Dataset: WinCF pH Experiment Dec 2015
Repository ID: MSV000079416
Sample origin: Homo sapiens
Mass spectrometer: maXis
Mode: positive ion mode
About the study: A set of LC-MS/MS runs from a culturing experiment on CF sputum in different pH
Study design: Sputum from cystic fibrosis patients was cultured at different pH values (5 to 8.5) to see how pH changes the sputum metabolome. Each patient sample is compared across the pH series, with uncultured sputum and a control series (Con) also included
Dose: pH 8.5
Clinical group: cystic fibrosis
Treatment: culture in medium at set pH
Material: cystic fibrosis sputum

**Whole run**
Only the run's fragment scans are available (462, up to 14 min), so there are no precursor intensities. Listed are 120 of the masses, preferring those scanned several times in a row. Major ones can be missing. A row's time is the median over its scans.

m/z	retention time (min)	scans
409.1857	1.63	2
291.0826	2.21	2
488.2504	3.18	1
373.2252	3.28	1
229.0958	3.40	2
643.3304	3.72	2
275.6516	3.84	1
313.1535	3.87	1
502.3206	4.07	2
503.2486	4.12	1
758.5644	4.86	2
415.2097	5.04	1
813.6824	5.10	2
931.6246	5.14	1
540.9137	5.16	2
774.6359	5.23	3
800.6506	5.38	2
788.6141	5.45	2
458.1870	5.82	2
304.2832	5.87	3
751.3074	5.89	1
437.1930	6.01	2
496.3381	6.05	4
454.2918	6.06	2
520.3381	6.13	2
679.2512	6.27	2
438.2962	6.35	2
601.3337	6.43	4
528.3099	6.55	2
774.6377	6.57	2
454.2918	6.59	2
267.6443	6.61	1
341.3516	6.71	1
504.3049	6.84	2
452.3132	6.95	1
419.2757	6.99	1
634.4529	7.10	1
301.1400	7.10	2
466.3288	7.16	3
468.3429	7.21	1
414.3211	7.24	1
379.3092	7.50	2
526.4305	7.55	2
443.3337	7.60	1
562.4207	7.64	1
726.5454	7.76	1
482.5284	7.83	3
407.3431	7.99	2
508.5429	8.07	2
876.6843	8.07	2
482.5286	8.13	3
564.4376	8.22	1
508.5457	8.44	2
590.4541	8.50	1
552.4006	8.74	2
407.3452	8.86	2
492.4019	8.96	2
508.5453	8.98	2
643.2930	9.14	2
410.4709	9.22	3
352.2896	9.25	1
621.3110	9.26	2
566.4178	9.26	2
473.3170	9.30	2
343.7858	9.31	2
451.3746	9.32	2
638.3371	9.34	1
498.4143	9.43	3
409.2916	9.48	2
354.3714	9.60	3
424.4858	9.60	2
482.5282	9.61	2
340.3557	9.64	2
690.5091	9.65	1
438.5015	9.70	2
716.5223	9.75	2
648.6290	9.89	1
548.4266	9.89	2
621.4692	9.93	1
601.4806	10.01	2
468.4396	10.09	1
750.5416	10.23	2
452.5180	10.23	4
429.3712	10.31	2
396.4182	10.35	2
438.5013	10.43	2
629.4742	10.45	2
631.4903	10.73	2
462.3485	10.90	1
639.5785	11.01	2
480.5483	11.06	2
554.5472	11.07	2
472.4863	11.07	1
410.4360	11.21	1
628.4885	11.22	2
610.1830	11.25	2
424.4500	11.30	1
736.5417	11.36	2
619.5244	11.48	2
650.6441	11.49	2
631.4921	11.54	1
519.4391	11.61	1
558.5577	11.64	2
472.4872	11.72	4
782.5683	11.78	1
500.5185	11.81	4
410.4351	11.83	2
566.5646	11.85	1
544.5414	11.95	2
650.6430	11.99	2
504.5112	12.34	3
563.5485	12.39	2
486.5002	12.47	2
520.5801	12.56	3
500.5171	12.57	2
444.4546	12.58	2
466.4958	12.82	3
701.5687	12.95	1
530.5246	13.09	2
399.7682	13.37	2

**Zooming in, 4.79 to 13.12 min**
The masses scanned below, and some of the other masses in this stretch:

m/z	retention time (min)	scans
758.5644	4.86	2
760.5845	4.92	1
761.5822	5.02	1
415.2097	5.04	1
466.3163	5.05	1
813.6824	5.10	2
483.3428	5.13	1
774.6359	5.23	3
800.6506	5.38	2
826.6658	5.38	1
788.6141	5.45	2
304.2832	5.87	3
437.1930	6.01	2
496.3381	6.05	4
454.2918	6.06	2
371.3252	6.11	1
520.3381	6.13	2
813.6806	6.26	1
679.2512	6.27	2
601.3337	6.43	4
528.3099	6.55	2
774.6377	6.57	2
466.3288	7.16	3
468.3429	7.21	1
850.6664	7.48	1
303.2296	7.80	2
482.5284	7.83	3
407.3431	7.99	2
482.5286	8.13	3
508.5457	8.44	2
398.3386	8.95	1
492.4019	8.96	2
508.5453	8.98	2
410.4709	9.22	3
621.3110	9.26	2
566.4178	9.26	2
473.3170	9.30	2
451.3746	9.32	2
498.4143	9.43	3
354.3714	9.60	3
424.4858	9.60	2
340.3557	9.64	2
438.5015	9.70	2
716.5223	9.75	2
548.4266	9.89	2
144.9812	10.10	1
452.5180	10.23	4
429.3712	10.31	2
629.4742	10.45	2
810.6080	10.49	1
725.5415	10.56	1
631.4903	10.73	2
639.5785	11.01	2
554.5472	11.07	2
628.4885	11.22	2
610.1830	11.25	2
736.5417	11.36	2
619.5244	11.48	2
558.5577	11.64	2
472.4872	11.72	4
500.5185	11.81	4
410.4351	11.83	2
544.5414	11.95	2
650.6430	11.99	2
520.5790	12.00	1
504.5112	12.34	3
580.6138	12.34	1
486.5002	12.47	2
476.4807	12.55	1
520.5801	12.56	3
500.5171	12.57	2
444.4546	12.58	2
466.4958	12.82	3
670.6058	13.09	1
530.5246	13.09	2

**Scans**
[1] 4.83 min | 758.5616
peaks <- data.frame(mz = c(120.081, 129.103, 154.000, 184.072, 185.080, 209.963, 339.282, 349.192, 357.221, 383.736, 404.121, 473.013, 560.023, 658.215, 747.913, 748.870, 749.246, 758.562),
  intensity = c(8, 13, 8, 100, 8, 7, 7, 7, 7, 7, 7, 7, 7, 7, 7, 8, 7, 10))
Fragments are those of a phosphatidylcholine. Mass fits PC 34:2, C42H80NO8P, as [M+H]+.
Peak assignments:
758.562 C42H81NO8P+ (precursor)
357.221 C26H29O+
185.080 C9H13O4+
120.081 C8H10N+

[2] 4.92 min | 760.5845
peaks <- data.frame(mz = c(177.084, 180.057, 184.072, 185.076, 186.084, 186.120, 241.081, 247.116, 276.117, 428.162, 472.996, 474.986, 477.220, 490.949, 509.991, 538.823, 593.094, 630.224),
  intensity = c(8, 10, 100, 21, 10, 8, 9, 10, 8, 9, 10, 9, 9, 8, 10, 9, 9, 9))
Lipid: PC 34:1 (C42H82NO8P, [M+H]+). Only the total of carbons and double bonds is known.
Peak assignments:
241.081 C8H18O6P+

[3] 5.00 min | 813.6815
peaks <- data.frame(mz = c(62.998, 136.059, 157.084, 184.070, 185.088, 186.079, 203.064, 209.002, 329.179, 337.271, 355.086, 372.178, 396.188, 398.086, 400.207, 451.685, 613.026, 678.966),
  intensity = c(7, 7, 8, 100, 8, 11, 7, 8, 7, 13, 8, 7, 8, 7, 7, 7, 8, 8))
Best ion formula, uncertain: C47H94N2O6P+.

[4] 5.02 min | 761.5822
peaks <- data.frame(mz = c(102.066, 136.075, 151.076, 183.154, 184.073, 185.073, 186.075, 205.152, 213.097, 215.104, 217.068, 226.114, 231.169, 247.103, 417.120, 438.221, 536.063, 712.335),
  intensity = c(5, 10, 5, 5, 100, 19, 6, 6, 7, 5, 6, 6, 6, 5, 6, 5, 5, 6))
Likely the lipid PC 34:1 (C42H82NO8P, [M+H]+). The selected precursor is its M+1 isotope peak.

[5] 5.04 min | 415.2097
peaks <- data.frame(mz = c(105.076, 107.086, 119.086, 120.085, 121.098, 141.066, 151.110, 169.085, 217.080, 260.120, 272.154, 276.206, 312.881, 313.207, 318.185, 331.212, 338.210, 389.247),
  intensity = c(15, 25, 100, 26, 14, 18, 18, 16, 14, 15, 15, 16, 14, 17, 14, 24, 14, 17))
Best ion formula, uncertain: C24H31O6+. This scan alone may not settle the call. Much of the strong signal is not assigned to this ion.

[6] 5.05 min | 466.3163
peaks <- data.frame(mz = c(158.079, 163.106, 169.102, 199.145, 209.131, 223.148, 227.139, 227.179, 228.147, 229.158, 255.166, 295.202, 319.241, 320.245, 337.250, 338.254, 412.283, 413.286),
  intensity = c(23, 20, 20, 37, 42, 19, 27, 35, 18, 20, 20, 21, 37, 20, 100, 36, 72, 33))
Best ion formula, uncertain: C26H44NO6+.

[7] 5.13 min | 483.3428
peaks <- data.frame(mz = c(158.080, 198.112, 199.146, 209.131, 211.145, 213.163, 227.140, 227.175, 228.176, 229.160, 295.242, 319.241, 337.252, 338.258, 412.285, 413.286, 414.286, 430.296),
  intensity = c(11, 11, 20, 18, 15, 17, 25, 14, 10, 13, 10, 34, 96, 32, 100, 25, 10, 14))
Tentative: glycocholic acid (C26H43NO6, [M+NH4]+), CC(CCC(=O)NCC(=O)O)C1CCC2C3C(O)CC4CC(O)CCC4(C)C3CC(O)C12C, or a close isomer.
Peak assignments:
430.296 C26H40NO4+
412.285 C26H38NO3+
338.258 C24H34O+•
337.252 C24H33O+
319.241 C24H31+
227.175 C12H23N2O2+
213.163 C16H21+
209.131 C16H17+
198.112 C10H16NO3+
158.080 C7H12NO3+

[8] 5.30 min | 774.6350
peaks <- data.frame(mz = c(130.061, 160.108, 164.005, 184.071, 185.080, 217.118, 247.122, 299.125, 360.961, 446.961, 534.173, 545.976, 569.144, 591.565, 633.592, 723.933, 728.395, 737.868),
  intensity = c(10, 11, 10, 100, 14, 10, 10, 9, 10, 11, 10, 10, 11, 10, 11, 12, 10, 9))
ether phosphatidylcholine; PC O-36:1; C44H88NO7P; [M+H]+.
Peak assignments:
633.592 C38H82O4P+
591.565 C39H75O3+
185.080 C9H13O4+

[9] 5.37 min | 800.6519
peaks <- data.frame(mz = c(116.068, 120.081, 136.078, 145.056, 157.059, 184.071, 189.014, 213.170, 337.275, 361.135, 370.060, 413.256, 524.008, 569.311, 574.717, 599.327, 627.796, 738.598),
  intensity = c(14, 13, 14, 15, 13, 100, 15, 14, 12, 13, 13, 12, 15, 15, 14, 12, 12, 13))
ether phosphatidylcholine; PC O-38:2; C46H90NO7P; [M+H]+.
Peak assignments:
120.081 C8H10N+

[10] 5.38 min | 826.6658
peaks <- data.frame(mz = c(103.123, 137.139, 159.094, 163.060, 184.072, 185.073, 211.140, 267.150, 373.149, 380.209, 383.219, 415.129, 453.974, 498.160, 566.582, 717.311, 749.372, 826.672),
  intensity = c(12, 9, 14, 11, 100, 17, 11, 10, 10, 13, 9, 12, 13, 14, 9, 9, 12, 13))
ether phosphatidylcholine; PC O-40:3; C48H92NO7P; [M+H]+.
Peak assignments:
826.672 C48H93NO7P+ (precursor)
566.582 C37H76NO2+
380.209 C21H33O4P+•

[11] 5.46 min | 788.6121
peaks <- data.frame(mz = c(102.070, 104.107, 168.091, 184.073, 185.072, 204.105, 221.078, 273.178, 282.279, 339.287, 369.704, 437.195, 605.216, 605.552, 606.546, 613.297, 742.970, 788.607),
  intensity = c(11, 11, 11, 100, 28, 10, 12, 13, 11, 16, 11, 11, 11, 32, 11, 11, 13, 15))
PC 36:1, C44H86NO8P, [M+H]+; phosphatidylcholine by its class-specific fragments.
Peak assignments:
788.607 C44H87NO8P+ (precursor)
606.546 C38H72NO4+
339.287 C21H39O3+
282.279 C18H36NO+
221.078 C12H13O4+
104.107 C5H14NO+

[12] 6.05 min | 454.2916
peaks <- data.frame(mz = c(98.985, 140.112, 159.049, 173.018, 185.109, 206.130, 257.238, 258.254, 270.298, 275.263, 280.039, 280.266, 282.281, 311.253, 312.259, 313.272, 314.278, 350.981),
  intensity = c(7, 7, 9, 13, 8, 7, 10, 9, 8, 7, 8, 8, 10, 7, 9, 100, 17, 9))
Level 3: LPE 16:0 | C21H44NO7P | [M+H]+.
Peak assignments:
313.272 C19H37O3+
98.985 H4O4P+

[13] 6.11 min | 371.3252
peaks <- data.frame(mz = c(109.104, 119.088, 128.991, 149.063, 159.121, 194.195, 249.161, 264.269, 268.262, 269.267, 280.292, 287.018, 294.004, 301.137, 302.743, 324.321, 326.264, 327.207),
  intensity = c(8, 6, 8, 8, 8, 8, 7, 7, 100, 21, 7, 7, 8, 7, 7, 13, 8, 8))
The ion is C21H43N2O3+.
Peak assignments:
268.262 C17H34NO+
264.269 C18H34N+

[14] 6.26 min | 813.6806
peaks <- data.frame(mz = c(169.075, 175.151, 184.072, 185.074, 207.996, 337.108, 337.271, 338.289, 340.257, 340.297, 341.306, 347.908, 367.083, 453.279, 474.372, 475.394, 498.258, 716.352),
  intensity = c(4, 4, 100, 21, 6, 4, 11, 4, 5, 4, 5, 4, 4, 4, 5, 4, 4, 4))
[M+H]+ of SM 42:2;O2, C47H93N2O6P (rule-based lipid annotation).
Peak assignments:
474.372 C26H53NO4P+
337.271 C21H37O3+
169.075 C11H9N2+

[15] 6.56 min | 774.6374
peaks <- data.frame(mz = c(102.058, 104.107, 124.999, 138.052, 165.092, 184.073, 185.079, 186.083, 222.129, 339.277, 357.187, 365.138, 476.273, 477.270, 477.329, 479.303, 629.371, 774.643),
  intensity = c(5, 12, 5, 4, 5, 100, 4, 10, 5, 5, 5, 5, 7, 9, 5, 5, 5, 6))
Low-mass fragments fit 104.107 C5H14NO+. Formula: undetermined. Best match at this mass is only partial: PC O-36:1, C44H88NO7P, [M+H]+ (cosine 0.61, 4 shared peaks).

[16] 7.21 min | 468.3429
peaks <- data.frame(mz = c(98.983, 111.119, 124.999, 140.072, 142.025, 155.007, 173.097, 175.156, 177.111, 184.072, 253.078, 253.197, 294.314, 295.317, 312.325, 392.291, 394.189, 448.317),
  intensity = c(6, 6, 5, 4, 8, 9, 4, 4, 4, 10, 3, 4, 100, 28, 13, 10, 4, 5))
C23H51NO6P+; most likely C23H50NO6P as [M+H]+. No structure assigned.
Peak assignments:
392.291 C20H43NO4P+
312.325 C20H42NO+
294.314 C20H40N+
142.025 C2H9NO4P+
124.999 C2H6O4P+
98.983 H4O4P+

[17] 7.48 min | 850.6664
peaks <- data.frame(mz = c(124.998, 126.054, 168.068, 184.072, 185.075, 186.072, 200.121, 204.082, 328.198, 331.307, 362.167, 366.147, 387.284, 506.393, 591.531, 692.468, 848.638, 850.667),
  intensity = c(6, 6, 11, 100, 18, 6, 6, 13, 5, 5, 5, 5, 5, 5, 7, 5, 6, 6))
[M+H]+ of PC O-42:5, C50H92NO7P (rule-based lipid annotation).
Peak assignments:
850.667 C50H93NO7P+ (precursor)
591.531 C38H71O4+
506.393 C27H57NO5P+
126.054 C6H8NO2+

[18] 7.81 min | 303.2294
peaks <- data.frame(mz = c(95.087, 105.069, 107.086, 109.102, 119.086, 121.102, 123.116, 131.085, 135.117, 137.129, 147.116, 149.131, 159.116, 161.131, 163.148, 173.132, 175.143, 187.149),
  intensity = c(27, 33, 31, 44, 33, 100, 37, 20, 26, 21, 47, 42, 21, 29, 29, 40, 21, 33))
The ion is C20H31O2+.
Peak assignments:
173.132 C13H17+
163.148 C12H19+
161.131 C12H17+
159.116 C12H15+
149.131 C11H17+
147.116 C11H15+
135.117 C10H15+
131.085 C10H11+
123.116 C9H15+
121.102 C9H13+
119.086 C9H11+
109.102 C8H13+
107.086 C8H11+
105.069 C8H9+
Ranked candidates:
0.07 C=CC1(C)C=C2CCC3C(C)(C(=O)O)CCCC3(C)C2CC1 as [M+H]+
0.05 3Beta-Hydroxycopalic Acid, C=C1CCC2C(C)(C)C(O)CCC2(C)C1CCC(C)=CC(=O)O as [M+H-H2O]+
0.88 none of these

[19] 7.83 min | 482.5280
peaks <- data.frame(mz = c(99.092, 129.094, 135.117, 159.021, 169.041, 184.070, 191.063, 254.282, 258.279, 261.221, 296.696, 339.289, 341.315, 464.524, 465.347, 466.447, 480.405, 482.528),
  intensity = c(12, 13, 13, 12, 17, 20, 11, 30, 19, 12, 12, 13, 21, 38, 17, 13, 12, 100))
Low-mass fragments fit 135.117 C10H15+, 99.092 C5H11N2+. Formula: undetermined. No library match.

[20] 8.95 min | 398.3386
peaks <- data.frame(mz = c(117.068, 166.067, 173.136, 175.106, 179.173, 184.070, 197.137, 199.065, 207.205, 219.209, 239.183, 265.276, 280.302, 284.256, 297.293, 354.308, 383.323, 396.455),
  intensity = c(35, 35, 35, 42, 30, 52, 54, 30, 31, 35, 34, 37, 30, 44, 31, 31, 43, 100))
Formula: undetermined. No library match.

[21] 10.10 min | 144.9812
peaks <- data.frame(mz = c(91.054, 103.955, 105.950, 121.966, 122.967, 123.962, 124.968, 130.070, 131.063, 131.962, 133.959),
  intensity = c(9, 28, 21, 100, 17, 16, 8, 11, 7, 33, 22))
Reads as inorganic or metal-containing ion.

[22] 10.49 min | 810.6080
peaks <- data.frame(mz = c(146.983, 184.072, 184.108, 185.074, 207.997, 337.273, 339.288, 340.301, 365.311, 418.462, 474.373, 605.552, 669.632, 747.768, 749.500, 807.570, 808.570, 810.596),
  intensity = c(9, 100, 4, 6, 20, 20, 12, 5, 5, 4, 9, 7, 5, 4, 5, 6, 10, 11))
Best ion formula, uncertain: C45H85N3O7P+.
Peak assignments:
340.301 C24H38N+
339.288 C21H39O3+
146.983 C4H4O4P+

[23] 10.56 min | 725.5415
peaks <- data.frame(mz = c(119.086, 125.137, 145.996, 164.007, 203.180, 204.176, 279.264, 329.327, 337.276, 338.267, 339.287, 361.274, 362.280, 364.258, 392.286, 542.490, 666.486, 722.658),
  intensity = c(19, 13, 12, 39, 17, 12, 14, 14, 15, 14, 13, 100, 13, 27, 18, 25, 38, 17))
Low-mass fragments fit 119.086 C9H11+. Formula: undetermined. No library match.

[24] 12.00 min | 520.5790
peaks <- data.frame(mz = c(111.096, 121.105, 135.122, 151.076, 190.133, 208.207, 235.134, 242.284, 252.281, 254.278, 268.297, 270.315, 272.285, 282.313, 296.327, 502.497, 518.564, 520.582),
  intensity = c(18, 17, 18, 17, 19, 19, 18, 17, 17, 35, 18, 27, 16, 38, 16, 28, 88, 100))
Best ion formula, uncertain: C36H74N+.

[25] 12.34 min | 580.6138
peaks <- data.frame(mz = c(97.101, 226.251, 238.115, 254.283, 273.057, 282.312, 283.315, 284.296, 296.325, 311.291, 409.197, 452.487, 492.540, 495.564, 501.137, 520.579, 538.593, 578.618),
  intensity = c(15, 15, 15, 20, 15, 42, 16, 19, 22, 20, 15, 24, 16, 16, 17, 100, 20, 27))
Low-mass fragments fit 97.101 C7H13+. Formula: undetermined. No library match.

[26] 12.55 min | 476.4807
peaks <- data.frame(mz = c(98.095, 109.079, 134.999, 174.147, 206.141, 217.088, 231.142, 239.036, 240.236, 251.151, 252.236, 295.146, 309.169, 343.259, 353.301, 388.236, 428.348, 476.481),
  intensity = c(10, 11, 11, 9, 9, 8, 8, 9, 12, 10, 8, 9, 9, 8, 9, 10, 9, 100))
Best ion formula, uncertain: C30H63NNaO+. Another ion of the same compound would help confirm this.

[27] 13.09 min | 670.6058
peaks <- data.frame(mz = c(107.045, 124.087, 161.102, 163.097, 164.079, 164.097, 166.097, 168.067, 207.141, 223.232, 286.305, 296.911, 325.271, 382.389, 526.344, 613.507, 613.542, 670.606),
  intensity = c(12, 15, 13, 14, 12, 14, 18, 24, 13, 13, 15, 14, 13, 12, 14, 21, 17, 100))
The ion is C42H81NNaO3+. Another ion of the same compound would help confirm this.

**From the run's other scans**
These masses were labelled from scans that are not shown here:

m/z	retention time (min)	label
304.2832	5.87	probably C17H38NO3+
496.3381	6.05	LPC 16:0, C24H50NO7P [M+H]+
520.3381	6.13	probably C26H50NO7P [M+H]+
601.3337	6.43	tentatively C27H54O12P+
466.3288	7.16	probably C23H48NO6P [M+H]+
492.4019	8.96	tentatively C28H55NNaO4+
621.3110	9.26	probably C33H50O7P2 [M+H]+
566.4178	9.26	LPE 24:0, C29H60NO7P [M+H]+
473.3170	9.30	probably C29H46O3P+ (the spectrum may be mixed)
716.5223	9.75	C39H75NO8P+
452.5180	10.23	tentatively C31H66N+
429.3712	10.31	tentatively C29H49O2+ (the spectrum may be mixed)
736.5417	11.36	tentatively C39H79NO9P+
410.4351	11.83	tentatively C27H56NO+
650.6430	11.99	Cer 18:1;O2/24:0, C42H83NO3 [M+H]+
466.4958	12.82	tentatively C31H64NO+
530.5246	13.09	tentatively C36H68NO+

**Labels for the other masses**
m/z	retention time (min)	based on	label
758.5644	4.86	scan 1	PC 34:2, C42H80NO8P [M+H]+
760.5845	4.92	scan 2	PC 34:1, C42H82NO8P [M+H]+
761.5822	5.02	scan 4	perhaps an isotope peak of C42H83NO8P+
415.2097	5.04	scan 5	tentatively C24H31O6+ (the spectrum may be mixed)
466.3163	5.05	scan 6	tentatively C26H44NO6+
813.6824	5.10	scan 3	tentatively C47H94N2O6P+
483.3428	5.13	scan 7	tentatively glycocholic acid or an isomer, C26H43NO6 [M+NH4]+
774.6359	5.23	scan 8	PC O-36:1, C44H88NO7P [M+H]+
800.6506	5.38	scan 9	PC O-38:2, C46H90NO7P [M+H]+
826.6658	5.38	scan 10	PC O-40:3, C48H92NO7P [M+H]+
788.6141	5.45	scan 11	PC 36:1, C44H86NO8P [M+H]+
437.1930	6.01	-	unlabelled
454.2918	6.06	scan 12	LPE 16:0, C21H44NO7P [M+H]+
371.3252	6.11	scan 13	C21H43N2O3+
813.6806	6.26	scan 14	SM 42:2;O2, C47H93N2O6P [M+H]+
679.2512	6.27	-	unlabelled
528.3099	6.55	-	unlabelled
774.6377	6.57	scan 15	unlabelled
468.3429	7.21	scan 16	probably C23H50NO6P [M+H]+
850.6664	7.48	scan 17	PC O-42:5, C50H92NO7P [M+H]+
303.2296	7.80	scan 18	C20H31O2+
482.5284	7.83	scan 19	unlabelled
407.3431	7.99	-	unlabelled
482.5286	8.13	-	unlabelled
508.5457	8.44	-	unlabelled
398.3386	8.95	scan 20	unlabelled
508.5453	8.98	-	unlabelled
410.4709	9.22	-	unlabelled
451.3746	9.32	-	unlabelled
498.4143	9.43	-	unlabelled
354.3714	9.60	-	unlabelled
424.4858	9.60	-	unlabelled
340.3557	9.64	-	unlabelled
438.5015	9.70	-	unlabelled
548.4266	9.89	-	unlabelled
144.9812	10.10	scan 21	probably an inorganic or metal-containing ion
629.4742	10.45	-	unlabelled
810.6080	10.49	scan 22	tentatively C45H85N3O7P+
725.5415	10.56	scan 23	unlabelled
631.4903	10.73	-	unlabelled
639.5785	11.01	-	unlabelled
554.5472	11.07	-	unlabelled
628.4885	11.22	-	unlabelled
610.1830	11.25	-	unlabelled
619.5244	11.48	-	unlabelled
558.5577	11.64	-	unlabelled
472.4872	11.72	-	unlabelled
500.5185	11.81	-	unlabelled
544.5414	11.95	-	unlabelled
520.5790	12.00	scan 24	tentatively C36H74N+
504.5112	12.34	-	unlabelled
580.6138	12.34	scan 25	unlabelled
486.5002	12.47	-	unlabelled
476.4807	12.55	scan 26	tentatively C30H63NNaO+
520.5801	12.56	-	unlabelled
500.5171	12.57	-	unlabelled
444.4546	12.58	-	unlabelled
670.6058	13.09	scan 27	probably C42H81NNaO3+